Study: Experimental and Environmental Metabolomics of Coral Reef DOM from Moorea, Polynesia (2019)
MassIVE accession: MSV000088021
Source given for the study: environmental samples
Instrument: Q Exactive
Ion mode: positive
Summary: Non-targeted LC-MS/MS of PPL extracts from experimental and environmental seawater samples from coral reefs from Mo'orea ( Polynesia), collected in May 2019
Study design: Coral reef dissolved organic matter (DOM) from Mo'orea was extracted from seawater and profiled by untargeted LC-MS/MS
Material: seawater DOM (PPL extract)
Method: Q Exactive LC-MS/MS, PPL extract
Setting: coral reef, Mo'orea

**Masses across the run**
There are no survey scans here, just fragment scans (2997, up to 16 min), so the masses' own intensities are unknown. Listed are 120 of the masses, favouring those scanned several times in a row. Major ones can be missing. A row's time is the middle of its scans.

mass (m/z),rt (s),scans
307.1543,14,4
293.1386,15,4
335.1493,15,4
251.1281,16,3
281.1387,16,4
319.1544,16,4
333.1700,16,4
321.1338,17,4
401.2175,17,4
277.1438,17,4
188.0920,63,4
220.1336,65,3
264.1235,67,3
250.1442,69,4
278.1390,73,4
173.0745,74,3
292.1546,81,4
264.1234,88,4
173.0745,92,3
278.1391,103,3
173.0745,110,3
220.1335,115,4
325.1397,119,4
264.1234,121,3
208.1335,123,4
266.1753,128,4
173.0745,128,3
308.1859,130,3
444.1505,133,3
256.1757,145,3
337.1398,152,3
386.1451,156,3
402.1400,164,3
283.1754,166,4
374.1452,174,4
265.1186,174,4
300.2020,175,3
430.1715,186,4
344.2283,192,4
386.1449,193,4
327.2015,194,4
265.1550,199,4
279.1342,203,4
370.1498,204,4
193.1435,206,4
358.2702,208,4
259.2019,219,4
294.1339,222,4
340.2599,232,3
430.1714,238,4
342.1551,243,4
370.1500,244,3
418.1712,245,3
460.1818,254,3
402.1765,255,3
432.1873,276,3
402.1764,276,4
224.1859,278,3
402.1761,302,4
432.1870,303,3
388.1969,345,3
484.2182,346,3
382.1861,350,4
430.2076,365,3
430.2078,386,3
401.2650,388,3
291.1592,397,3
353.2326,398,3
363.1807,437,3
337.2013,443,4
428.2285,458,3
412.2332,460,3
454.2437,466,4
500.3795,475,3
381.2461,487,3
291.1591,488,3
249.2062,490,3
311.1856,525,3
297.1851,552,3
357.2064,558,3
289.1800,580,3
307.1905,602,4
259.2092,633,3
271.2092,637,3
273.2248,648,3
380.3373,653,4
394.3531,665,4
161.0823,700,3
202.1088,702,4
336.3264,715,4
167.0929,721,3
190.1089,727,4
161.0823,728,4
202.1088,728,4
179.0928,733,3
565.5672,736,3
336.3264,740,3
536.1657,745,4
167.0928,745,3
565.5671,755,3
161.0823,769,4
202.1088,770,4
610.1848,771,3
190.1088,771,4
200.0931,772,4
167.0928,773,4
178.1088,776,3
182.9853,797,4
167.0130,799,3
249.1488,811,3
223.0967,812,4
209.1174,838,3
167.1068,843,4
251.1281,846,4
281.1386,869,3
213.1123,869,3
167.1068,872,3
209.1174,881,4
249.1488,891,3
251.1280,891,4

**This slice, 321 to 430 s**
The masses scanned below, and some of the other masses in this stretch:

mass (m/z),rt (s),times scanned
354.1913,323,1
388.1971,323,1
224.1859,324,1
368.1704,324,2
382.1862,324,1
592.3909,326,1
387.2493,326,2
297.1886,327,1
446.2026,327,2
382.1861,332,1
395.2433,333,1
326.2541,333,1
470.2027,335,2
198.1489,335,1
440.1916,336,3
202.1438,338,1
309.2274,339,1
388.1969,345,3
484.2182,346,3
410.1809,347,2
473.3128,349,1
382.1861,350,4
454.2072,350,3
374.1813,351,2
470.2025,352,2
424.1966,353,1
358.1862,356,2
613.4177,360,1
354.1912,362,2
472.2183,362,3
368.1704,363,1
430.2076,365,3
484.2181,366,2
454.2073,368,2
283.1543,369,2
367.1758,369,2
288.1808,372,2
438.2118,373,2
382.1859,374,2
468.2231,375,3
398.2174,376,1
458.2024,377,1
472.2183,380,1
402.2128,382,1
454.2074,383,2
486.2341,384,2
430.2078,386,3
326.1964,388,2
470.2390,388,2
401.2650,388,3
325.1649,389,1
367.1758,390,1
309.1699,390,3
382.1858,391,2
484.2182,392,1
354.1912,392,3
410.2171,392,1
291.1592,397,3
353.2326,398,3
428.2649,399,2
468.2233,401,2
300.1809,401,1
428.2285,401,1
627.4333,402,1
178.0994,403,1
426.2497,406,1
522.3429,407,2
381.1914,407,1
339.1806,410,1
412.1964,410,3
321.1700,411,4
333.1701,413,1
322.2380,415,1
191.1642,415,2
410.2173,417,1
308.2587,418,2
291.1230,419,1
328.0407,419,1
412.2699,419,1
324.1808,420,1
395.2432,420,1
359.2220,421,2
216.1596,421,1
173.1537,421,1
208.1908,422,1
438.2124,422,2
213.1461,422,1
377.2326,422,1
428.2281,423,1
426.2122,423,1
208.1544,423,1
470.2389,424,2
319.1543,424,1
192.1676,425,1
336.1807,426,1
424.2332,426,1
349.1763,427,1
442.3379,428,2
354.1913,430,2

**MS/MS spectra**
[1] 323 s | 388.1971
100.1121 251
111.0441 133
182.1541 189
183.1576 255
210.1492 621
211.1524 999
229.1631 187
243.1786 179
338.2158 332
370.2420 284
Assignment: Composition C18H30NO8+; not identified further. A better scan would help confirm this.

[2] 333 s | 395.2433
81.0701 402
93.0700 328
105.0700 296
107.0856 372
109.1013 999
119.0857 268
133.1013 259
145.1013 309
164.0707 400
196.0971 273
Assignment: Tentative composition C22H35O6+. Estimated probability 0.81.
Peak formulas, by exact mass: 81.0701 C6H9+ | 93.0700 C7H9+ | 105.0700 C8H9+ | 107.0856 C8H11+ | 109.1013 C8H13+ | 119.0857 C9H11+

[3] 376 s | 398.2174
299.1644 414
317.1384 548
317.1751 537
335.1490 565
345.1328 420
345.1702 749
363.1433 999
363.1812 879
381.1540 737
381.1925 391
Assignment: Likely formula C20H28O7 ([M+NH4]+, ion C20H32NO7+). Estimated probability 0.99.
Peak formulas, by exact mass: 299.1644 C19H23O3+ | 317.1384 C18H21O5+ | 317.1751 C19H25O4+ | 335.1490 C18H23O6+ | 345.1702 C20H25O5+ (2 H2O + NH3 lost) | 363.1812 C20H27O6+ (H2O + NH3 lost)

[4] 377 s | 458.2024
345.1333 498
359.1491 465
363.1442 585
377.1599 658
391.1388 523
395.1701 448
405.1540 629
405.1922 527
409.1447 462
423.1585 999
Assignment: Likely formula C21H28O10 ([M+NH4]+, ion C21H32NO10+). Estimated probability 0.93.
Peak formulas, by exact mass: 345.1333 C19H21O6+ | 359.1491 C20H23O6+ | 363.1442 C19H23O7+ | 377.1599 C20H25O7+ | 391.1388 C20H23O8+ | 395.1701 C20H27O8+ (CH5NO2 lost) | 405.1540 C21H25O8+ (2 H2O + NH3 lost)

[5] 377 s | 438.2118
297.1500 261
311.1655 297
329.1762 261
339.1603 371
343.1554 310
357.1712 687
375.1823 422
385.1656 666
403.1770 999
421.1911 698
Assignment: Likely formula C22H28O8 ([M+NH4]+, ion C22H32NO8+). Estimated probability 0.95.
Peak formulas, by exact mass: 311.1655 C20H23O3+ | 339.1603 C21H23O4+ | 343.1554 C20H23O5+ | 385.1656 C22H25O6+ (2 H2O + NH3 lost)

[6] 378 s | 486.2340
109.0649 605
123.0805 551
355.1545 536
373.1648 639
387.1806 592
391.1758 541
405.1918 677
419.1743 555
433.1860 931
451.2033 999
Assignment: Likely formula C23H32O10 ([M+NH4]+, ion C23H36NO10+). Estimated probability 0.95.
Peak formulas, by exact mass: 109.0649 C7H9O+ | 123.0805 C8H11O+ | 355.1545 C21H23O5+ | 373.1648 C21H25O6+ | 387.1806 C22H27O6+ | 391.1758 C21H27O7+ | 405.1918 C22H29O7+ | 433.1860 C23H29O8+ (2 H2O + NH3 lost)

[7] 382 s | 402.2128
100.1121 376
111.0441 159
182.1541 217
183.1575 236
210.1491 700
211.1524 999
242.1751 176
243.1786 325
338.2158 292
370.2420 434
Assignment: Composition C19H32NO8+; not identified further. A better scan would help confirm this.

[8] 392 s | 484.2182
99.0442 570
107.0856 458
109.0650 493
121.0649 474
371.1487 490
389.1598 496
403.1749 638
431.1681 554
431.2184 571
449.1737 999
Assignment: Likely formula C23H30O10 ([M+NH4]+, ion C23H34NO10+). Estimated probability 0.96.
Peak formulas, by exact mass: 99.0442 C5H7O2+ | 107.0856 C8H11+ | 109.0650 C7H9O+ | 121.0649 C8H9O+ | 371.1487 C21H23O6+ | 389.1598 C21H25O7+ | 403.1749 C22H27O7+

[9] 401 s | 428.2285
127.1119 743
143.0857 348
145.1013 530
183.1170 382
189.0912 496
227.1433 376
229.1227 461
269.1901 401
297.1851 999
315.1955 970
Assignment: Likely formula C21H30O8 ([M+NH4]+, ion C21H34NO8+). A better scan would help confirm this. Estimated probability 0.87.
Peak formulas, by exact mass: 127.1119 C8H15O+ | 143.0857 C11H11+ | 183.1170 C14H15+ | 189.0912 C12H13O2+ | 227.1433 C16H19O+ | 229.1227 C15H17O2+ | 269.1901 C19H25O+ | 297.1851 C20H25O2+ | 315.1955 C20H27O3+

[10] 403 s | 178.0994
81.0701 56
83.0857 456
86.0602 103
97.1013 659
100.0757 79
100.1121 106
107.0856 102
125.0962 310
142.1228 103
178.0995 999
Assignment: [M+H]+ of C8H16ClNO; best candidate, uncertain: 8-chlorooctanamide, NC(=O)CCCCCCCCl. Estimated probability 0.64. Class: Fatty Acyls.
Peak formulas, by exact mass: 81.0701 C6H9+ | 83.0857 C6H11+ (C2H6ClNO lost) | 86.0602 C4H8NO+ (C4H9Cl lost) | 97.1013 C7H13+ (CH4ClNO lost) | 100.0757 C5H10NO+ (C3H7Cl lost) | 100.1121 C6H14N+ (C2H3ClO lost) | 142.1228 C8H16NO+ (HCl lost) | 178.0995 C8H17ClNO+ (precursor)
Possible structures for C8H16ClNO [M+H]+ (probability): 8-chlorooctanamide, NC(=O)CCCCCCCCl, p=64% | not listed, p=36%

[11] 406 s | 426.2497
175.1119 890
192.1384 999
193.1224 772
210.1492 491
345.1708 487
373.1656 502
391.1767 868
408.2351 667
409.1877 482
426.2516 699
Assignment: Tentative composition C22H36NO7+. Estimated probability 0.82.
Peak formulas, by exact mass: 175.1119 C12H15O+ | 192.1384 C12H18NO+ | 193.1224 C12H17O2+ | 210.1492 C12H20NO2+ | 345.1708 C20H25O5+ | 426.2516 C22H36NO7+ (precursor)

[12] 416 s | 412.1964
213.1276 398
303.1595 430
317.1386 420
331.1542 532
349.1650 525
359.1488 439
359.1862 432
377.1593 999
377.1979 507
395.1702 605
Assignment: Likely formula C20H26O8 ([M+NH4]+, ion C20H30NO8+). A better scan would help confirm this. Estimated probability 0.91.
Peak formulas, by exact mass: 213.1276 C15H17O+ (C5H13NO7 lost) | 303.1595 C18H23O4+ (C2H7NO4 lost) | 317.1386 C18H21O5+ | 331.1542 C19H23O5+ | 349.1650 C19H25O6+ (CH5NO2 lost) | 359.1488 C20H23O6+ (2 H2O + NH3 lost) | 377.1593 C20H25O7+ (H2O + NH3 lost) | 395.1702 C20H27O8+ (NH3 lost)

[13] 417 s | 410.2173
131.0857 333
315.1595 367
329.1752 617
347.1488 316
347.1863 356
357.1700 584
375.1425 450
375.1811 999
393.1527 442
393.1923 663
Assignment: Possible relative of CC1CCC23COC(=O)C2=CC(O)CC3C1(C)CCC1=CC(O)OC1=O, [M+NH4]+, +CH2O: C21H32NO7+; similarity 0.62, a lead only. Ranked ion formulas (unconfirmed): C21H32NO7+, score 0.85. If right, neutral C21H28O7, [M+NH4]+. If C21H32NO7+: fragment formulas: 393.1923 C21H29O7+, 375.1811 C21H27O6+, 357.1700 C21H25O5+, 347.1863 C20H27O5+, 347.1488 C19H23O6+, 329.1752 C20H25O4+, 315.1595 C19H23O4+, 131.0857 C10H11+. Neutral losses: H2O + NH3 to 375.1811.

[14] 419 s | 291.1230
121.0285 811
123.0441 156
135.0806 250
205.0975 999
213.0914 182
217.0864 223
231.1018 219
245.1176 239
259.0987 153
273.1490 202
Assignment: Likely formula C16H18O5 ([M+H]+, ion C16H19O5+). Estimated probability 0.87.
Peak formulas, by exact mass: 121.0285 C7H5O2+ (C9H14O3 lost) | 123.0441 C7H7O2+ (C9H12O3 lost) | 135.0806 C9H11O+ (C7H8O4 lost) | 213.0914 C14H13O2+ (C2H6O3 lost) | 217.0864 C13H13O3+ (C3H6O2 lost) | 231.1018 C14H15O3+ (C2H4O2 lost) | 245.1176 C15H17O3+ (CH2O2 lost)

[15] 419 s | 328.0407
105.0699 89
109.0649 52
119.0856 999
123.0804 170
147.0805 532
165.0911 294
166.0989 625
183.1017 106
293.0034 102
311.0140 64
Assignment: Ranked ion formulas (unconfirmed): C14H15ClNO4S+, score 0.44. Neutral losses: H2O + NH3 to 293.0034. Small ions: 123.0804 C8H11O+, 119.0856 C9H11+, 109.0649 C7H9O+, 105.0699 C8H9+.

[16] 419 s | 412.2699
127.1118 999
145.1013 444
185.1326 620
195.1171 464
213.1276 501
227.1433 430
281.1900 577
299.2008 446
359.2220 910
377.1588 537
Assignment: Likely formula C22H34O6 ([M+NH4]+, ion C22H38NO6+). Estimated probability 0.98.
Peak formulas, by exact mass: 127.1118 C8H15O+ | 185.1326 C14H17+ | 195.1171 C15H15+ | 213.1276 C15H17O+ | 281.1900 C20H25O+ | 299.2008 C20H27O2+ | 359.2220 C22H31O4+ (2 H2O + NH3 lost)

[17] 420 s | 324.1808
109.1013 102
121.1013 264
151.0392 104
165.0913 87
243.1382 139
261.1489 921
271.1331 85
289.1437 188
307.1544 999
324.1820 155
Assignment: Likely formula C17H22O5 ([M+NH4]+, ion C17H26NO5+). Estimated probability 0.97.
Peak formulas, by exact mass: 109.1013 C8H13+ | 151.0392 C8H7O3+ (C9H19NO2 lost) | 165.0913 C10H13O2+ (C7H13NO3 lost) | 243.1382 C16H19O2+ | 261.1489 C16H21O3+ (CH5NO2 lost) | 271.1331 C17H19O3+ (2 H2O + NH3 lost) | 289.1437 C17H21O4+ (H2O + NH3 lost) | 307.1544 C17H23O5+ (NH3 lost) | 324.1820 C17H26NO5+ (precursor)

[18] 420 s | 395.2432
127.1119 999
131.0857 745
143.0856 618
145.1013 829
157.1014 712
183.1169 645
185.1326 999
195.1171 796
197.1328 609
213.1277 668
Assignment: Comes out with scan 16, and the two masses fit one molecule, C22H34O6, as [M+NH4]+ there and [M+H]+ here. That would make the ion C22H35O6+.
Peak formulas, by exact mass: 127.1119 C8H15O+ | 131.0857 C10H11+ | 143.0856 C11H11+ | 157.1014 C12H13+ | 183.1169 C14H15+ | 185.1326 C14H17+ | 195.1171 C15H15+ | 197.1328 C15H17+ | 213.1277 C15H17O+

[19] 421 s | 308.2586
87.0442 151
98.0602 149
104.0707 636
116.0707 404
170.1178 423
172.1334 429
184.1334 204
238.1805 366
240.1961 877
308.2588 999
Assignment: Composition C19H34NO2+; not identified further. Estimated probability 1.00.
Peak formulas, by exact mass: 87.0442 C4H7O2+ | 98.0602 C5H8NO+ | 104.0707 C4H10NO2+ | 116.0707 C5H10NO2+ (C14H24 lost) | 170.1178 C9H16NO2+ (C10H18 lost) | 172.1334 C9H18NO2+ (C10H16 lost) | 184.1334 C10H18NO2+ (C9H16 lost) | 238.1805 C14H24NO2+ (C5H10 lost) | 240.1961 C14H26NO2+ (C5H8 lost) | 308.2588 C19H34NO2+ (precursor)

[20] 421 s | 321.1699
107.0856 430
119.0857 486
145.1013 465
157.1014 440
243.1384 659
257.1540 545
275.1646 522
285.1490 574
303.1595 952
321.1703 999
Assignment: Composition C18H25O5+; not identified further. Estimated probability 1.00.
Peak formulas, by exact mass: 107.0856 C8H11+ | 119.0857 C9H11+ | 157.1014 C12H13+ (C6H12O5 lost) | 243.1384 C16H19O2+ (C2H6O3 lost) | 257.1540 C17H21O2+ (CH2O2 + H2O lost) | 275.1646 C17H23O3+ (CH2O2 lost) | 285.1490 C18H21O3+ (2 H2O lost) | 303.1595 C18H23O4+ (H2O lost) | 321.1703 C18H25O5+ (precursor)

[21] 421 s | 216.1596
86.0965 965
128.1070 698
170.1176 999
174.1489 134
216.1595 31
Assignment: [M+H]+ of Ethyl 3-(N-butylacetamido)propionate (C11H21NO3); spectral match. CCCCN(CCC(=O)OCC)C(C)=O.
Peak formulas, by exact mass: 86.0965 C5H12N+ (C6H10O3 lost) | 128.1070 C7H14NO+ (*CN(CCCC)C(C)=O) | 170.1176 C9H16NO2+ (C2H6O lost) | 174.1489 C9H20NO2+ (C2H2O lost) | 216.1595 C11H22NO3+ (precursor)

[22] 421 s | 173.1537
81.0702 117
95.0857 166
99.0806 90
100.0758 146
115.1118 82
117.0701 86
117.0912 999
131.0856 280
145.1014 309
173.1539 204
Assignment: Likely formula C10H20O2 ([M+H]+, ion C10H21O2+). Estimated probability 0.93.
Peak formulas, by exact mass: 81.0702 C6H9+ | 95.0857 C7H11+ | 99.0806 C6H11O+ (C4H10O lost) | 115.1118 C7H15O+ (C3H6O lost) | 117.0912 C6H13O2+ (C4H8 lost) | 173.1539 C10H21O2+ (precursor)

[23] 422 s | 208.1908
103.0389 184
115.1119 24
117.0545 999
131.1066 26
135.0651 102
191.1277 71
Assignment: Tentative composition C10H26NO3+. A better scan would help confirm this. Much of the strong signal is not assigned to this ion.

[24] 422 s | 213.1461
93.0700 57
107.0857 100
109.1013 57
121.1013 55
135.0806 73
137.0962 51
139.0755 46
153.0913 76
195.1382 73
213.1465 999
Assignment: Composition C10H22NaO3+; not identified further. Another ion of the same compound would help confirm this.

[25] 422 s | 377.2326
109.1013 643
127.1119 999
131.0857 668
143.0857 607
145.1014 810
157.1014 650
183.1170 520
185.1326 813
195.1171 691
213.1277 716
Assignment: Composition C22H33O5+; not identified further. Estimated probability 1.00.
Peak formulas, by exact mass: 109.1013 C8H13+ | 127.1119 C8H15O+ | 131.0857 C10H11+ | 143.0857 C11H11+ | 157.1014 C12H13+ | 183.1170 C14H15+ (C8H18O5 lost) | 185.1326 C14H17+ (C8H16O5 lost) | 195.1171 C15H15+ | 213.1277 C15H17O+ (C7H16O4 lost)

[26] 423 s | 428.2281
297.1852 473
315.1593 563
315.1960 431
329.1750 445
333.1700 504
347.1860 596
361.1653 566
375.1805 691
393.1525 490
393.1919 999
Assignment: Likely formula C21H30O8 ([M+NH4]+, ion C21H34NO8+). Estimated probability 0.97.
Peak formulas, by exact mass: 297.1852 C20H25O2+ | 315.1593 C19H23O4+ | 315.1960 C20H27O3+ | 329.1750 C20H25O4+ | 333.1700 C19H25O5+ | 347.1860 C20H27O5+ | 361.1653 C20H25O6+ | 375.1805 C21H27O6+ (2 H2O + NH3 lost) | 393.1919 C21H29O7+ (H2O + NH3 lost)

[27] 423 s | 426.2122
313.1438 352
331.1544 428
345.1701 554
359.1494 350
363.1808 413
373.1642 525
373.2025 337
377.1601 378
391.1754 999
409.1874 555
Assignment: Likely formula C21H28O8 ([M+NH4]+, ion C21H32NO8+). Estimated probability 0.97.
Peak formulas, by exact mass: 313.1438 C19H21O4+ | 331.1544 C19H23O5+ | 345.1701 C20H25O5+ | 359.1494 C20H23O6+ | 363.1808 C20H27O6+ (CH5NO2 lost) | 373.1642 C21H25O6+ (2 H2O + NH3 lost) | 377.1601 C20H25O7+ | 391.1754 C21H27O7+ (H2O + NH3 lost) | 409.1874 C21H29O8+ (NH3 lost)

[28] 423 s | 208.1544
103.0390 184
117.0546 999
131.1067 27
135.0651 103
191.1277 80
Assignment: Likely formula C9H18O4 ([M+NH4]+, ion C9H22NO4+). Much of the strong signal is not assigned to this ion.

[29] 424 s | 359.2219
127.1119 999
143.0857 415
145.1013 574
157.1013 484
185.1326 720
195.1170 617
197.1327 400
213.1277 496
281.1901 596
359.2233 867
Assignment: Composition C22H31O4+; not identified further. Estimated probability 1.00.
Peak formulas, by exact mass: 127.1119 C8H15O+ | 143.0857 C11H11+ | 157.1013 C12H13+ | 185.1326 C14H17+ (C8H14O4 lost) | 195.1170 C15H15+ (C7H16O4 lost) | 197.1327 C15H17+ (C7H14O4 lost) | 213.1277 C15H17O+ (C7H14O3 lost) | 281.1901 C20H25O+ (C2H6O3 lost) | 359.2233 C22H31O4+ (precursor)

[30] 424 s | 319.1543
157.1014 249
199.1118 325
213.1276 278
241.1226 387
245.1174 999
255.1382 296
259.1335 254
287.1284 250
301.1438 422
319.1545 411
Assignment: Composition C18H23O5+; not identified further. Possibly formed in the source. Estimated probability 1.00.
Peak formulas, by exact mass: 157.1014 C12H13+ (C6H10O5 lost) | 199.1118 C14H15O+ (C4H8O4 lost) | 213.1276 C15H17O+ (C3H6O4 lost) | 241.1226 C16H17O2+ (C2H6O3 lost) | 245.1174 C15H17O3+ (C3H6O2 lost) | 255.1382 C17H19O2+ (CH2O2 + H2O lost) | 259.1335 C16H19O3+ (C2H4O2 lost) | 287.1284 C17H19O4+ (CH4O lost) | 301.1438 C18H21O4+ (H2O lost) | 319.1545 C18H23O5+ (precursor)

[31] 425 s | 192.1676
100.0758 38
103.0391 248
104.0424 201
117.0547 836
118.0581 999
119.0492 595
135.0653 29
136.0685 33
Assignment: Unassigned.

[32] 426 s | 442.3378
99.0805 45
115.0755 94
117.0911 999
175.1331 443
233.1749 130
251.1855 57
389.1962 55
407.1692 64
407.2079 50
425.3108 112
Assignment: [M+NH4]+ of C21H44O8, probably PPG (7), CC(O)COC(C)COC(C)COC(C)COC(C)COC(C)COC(C)CO. Estimated probability 0.72. Class: Organooxygen compounds.
Peak formulas, by exact mass: 99.0805 C6H11O+ | 115.0755 C6H11O2+ | 117.0911 C6H13O2+ | 175.1331 C9H19O3+ | 233.1749 C12H25O4+ | 251.1855 C12H27O5+ (C9H21NO3 lost) | 425.3108 C21H45O8+ (NH3 lost)
Possible structures for C21H44O8 [M+NH4]+ (probability): PPG (7), CC(O)COC(C)COC(C)COC(C)COC(C)COC(C)COC(C)CO, p=72% | CC(O)COCC(C)OCC(C)OCC(C)OCC(C)OCC(C)OCC(C)O, p=4% | not listed, p=24%

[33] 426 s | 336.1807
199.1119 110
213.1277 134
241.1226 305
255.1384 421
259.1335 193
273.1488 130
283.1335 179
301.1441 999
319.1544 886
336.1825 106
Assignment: Likely formula C18H22O5 ([M+NH4]+, ion C18H26NO5+). Estimated probability 0.99.
Peak formulas, by exact mass: 199.1119 C14H15O+ (C4H11NO4 lost) | 213.1277 C15H17O+ (C3H9NO4 lost) | 241.1226 C16H17O2+ | 255.1384 C17H19O2+ | 259.1335 C16H19O3+ (C2H7NO2 lost) | 273.1488 C17H21O3+ (CH5NO2 lost) | 283.1335 C18H19O3+ (2 H2O + NH3 lost) | 301.1441 C18H21O4+ (H2O + NH3 lost) | 319.1544 C18H23O5+ (NH3 lost) | 336.1825 C18H26NO5+ (precursor)

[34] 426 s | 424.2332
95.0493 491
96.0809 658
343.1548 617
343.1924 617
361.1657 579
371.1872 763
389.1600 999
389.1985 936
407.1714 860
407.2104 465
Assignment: Composition C22H34NO7+; not identified further. Estimated probability 0.99.
Peak formulas, by exact mass: 95.0493 C6H7O+ | 343.1548 C20H23O5+ | 361.1657 C20H25O6+

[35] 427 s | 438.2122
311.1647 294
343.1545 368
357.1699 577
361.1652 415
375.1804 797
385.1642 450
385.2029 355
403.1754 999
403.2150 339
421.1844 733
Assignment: Likely formula C22H28O8 ([M+NH4]+, ion C22H32NO8+). Estimated probability 0.97.
Peak formulas, by exact mass: 311.1647 C20H23O3+ | 343.1545 C20H23O5+ | 357.1699 C21H25O5+ | 361.1652 C20H25O6+ (C2H7NO2 lost) | 375.1804 C21H27O6+ (CH5NO2 lost) | 385.1642 C22H25O6+ (2 H2O + NH3 lost) | 403.1754 C22H27O7+ (H2O + NH3 lost)

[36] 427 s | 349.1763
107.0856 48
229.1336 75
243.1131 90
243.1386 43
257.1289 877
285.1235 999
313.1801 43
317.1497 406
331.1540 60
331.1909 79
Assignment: Likely formula C18H24N2O5 ([M+H]+, ion C18H25N2O5+). Estimated probability 0.90.
Peak formulas, by exact mass: 107.0856 C8H11+ | 229.1336 C14H17N2O+ (C4H8O4 lost) | 243.1131 C14H15N2O2+ (C4H10O3 lost) | 243.1386 C16H19O2+ (C2H6N2O3 lost) | 257.1289 C15H17N2O2+ (C3H8O3 lost) | 285.1235 C16H17N2O3+ | 317.1497 C17H21N2O4+ (CH4O lost)

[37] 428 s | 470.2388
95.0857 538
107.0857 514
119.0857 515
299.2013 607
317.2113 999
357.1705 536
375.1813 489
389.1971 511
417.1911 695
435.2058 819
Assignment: Likely formula C23H32O9 ([M+NH4]+, ion C23H36NO9+). Estimated probability 0.96.
Peak formulas, by exact mass: 95.0857 C7H11+ | 107.0857 C8H11+ | 119.0857 C9H11+ | 299.2013 C20H27O2+ (C3H9NO7 lost) | 317.2113 C20H29O3+ (C3H7NO6 lost) | 357.1705 C21H25O5+ | 375.1813 C21H27O6+ | 389.1971 C22H29O6+ | 417.1911 C23H29O7+ (2 H2O + NH3 lost)

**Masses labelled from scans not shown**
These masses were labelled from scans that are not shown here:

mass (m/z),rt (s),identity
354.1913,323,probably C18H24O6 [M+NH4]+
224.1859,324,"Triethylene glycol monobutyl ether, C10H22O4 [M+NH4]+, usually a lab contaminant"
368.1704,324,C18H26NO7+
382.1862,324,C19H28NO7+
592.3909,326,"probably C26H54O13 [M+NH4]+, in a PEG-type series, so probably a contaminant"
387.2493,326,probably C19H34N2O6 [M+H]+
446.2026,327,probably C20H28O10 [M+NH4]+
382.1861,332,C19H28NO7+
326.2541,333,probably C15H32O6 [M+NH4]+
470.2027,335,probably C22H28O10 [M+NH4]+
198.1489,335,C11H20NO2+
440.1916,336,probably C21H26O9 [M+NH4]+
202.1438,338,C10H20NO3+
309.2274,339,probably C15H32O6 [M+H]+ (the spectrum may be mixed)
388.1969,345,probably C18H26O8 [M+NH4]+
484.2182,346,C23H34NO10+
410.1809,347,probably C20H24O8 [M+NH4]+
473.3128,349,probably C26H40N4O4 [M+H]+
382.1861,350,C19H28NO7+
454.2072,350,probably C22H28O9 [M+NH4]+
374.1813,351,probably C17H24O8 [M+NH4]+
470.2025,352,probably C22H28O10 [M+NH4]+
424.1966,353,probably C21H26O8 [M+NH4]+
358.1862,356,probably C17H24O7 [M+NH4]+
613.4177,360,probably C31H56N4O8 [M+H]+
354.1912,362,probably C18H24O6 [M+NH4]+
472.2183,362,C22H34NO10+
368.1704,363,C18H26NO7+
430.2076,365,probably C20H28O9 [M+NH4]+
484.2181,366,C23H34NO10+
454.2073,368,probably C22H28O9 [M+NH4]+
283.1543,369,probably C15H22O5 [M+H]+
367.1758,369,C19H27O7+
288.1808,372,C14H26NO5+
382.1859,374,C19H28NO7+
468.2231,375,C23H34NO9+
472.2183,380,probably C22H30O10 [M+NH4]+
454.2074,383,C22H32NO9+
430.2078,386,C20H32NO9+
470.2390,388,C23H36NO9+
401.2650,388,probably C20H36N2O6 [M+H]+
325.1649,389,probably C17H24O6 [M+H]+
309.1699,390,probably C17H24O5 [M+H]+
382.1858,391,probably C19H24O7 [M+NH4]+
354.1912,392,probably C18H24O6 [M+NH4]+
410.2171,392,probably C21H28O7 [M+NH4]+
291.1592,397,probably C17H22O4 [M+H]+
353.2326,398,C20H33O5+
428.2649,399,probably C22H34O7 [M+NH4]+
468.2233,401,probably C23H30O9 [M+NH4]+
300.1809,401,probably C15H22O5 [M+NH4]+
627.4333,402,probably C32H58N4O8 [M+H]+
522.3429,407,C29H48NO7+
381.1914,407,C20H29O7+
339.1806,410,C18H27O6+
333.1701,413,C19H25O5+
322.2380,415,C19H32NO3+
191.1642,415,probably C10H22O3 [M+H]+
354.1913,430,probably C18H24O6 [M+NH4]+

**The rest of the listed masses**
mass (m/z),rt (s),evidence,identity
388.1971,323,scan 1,probably C18H30NO8+
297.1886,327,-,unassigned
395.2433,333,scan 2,tentatively C22H35O6+
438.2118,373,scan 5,probably C22H28O8 [M+NH4]+
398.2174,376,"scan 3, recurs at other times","probably C20H28O7 [M+NH4]+ (perhaps background, or a peak's tail)"
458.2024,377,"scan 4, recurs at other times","probably C21H28O10 [M+NH4]+ (perhaps background, or a peak's tail)"
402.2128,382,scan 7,probably C19H32NO8+
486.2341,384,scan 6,probably C23H32O10 [M+NH4]+
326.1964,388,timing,probably [M+NH4]+ of the molecule that gives 309.1699 (C17H24O5)
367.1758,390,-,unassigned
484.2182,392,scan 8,probably C23H30O10 [M+NH4]+
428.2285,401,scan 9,probably C21H30O8 [M+NH4]+
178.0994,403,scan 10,"tentatively 8-chlorooctanamide, C8H16ClNO [M+H]+"
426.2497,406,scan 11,tentatively C22H36NO7+
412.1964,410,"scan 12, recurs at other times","probably C20H26O8 [M+NH4]+ (perhaps background, or a peak's tail)"
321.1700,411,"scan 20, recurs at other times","C18H25O5+ (perhaps background, or a peak's tail)"
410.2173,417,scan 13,unassigned
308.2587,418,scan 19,C19H34NO2+
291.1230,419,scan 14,probably C16H18O5 [M+H]+
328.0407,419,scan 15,unassigned
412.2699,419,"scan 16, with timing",probably [M+NH4]+ of the molecule that gives 395.2432 (C22H34O6)
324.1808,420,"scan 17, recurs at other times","probably C17H22O5 [M+NH4]+ (perhaps background, or a peak's tail)"
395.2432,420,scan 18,probably C22H34O6 [M+H]+
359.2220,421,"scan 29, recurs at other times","C22H31O4+ (perhaps background, or a peak's tail)"
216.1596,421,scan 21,"putatively Ethyl 3-(N-butylacetamido)propionate, C11H21NO3 [M+H]+"
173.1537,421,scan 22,probably C10H20O2 [M+H]+
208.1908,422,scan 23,tentatively C10H26NO3+ (the spectrum may be mixed)
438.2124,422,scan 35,probably C22H28O8 [M+NH4]+
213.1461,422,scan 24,probably C10H22NaO3+
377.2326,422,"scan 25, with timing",probably [M+H-H2O]+ of the molecule that gives 395.2432 (C22H34O6)
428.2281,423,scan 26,probably C21H30O8 [M+NH4]+
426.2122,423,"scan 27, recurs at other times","probably C21H28O8 [M+NH4]+ (perhaps background, or a peak's tail)"
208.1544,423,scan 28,probably C9H18O4 [M+NH4]+ (the spectrum may be mixed)
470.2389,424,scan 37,probably C23H32O9 [M+NH4]+
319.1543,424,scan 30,C18H23O5+
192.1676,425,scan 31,unassigned
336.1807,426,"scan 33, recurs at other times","probably C18H22O5 [M+NH4]+ (perhaps background, or a peak's tail)"
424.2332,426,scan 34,C22H34NO7+
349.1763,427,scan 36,probably C18H24N2O5 [M+H]+
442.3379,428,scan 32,"likely PPG (7), C21H44O8 [M+NH4]+, usually a lab contaminant"

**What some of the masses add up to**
- At 390 s, 2 masses probably come from one molecule, C17H24O5: 309.1699 [M+H]+ and 326.1964 [M+NH4]+.
- At 420 s, 3 masses probably come from one molecule, C22H34O6: 395.2432 [M+H]+, 412.2699 [M+NH4]+ and 377.2326 [M+H-H2O]+.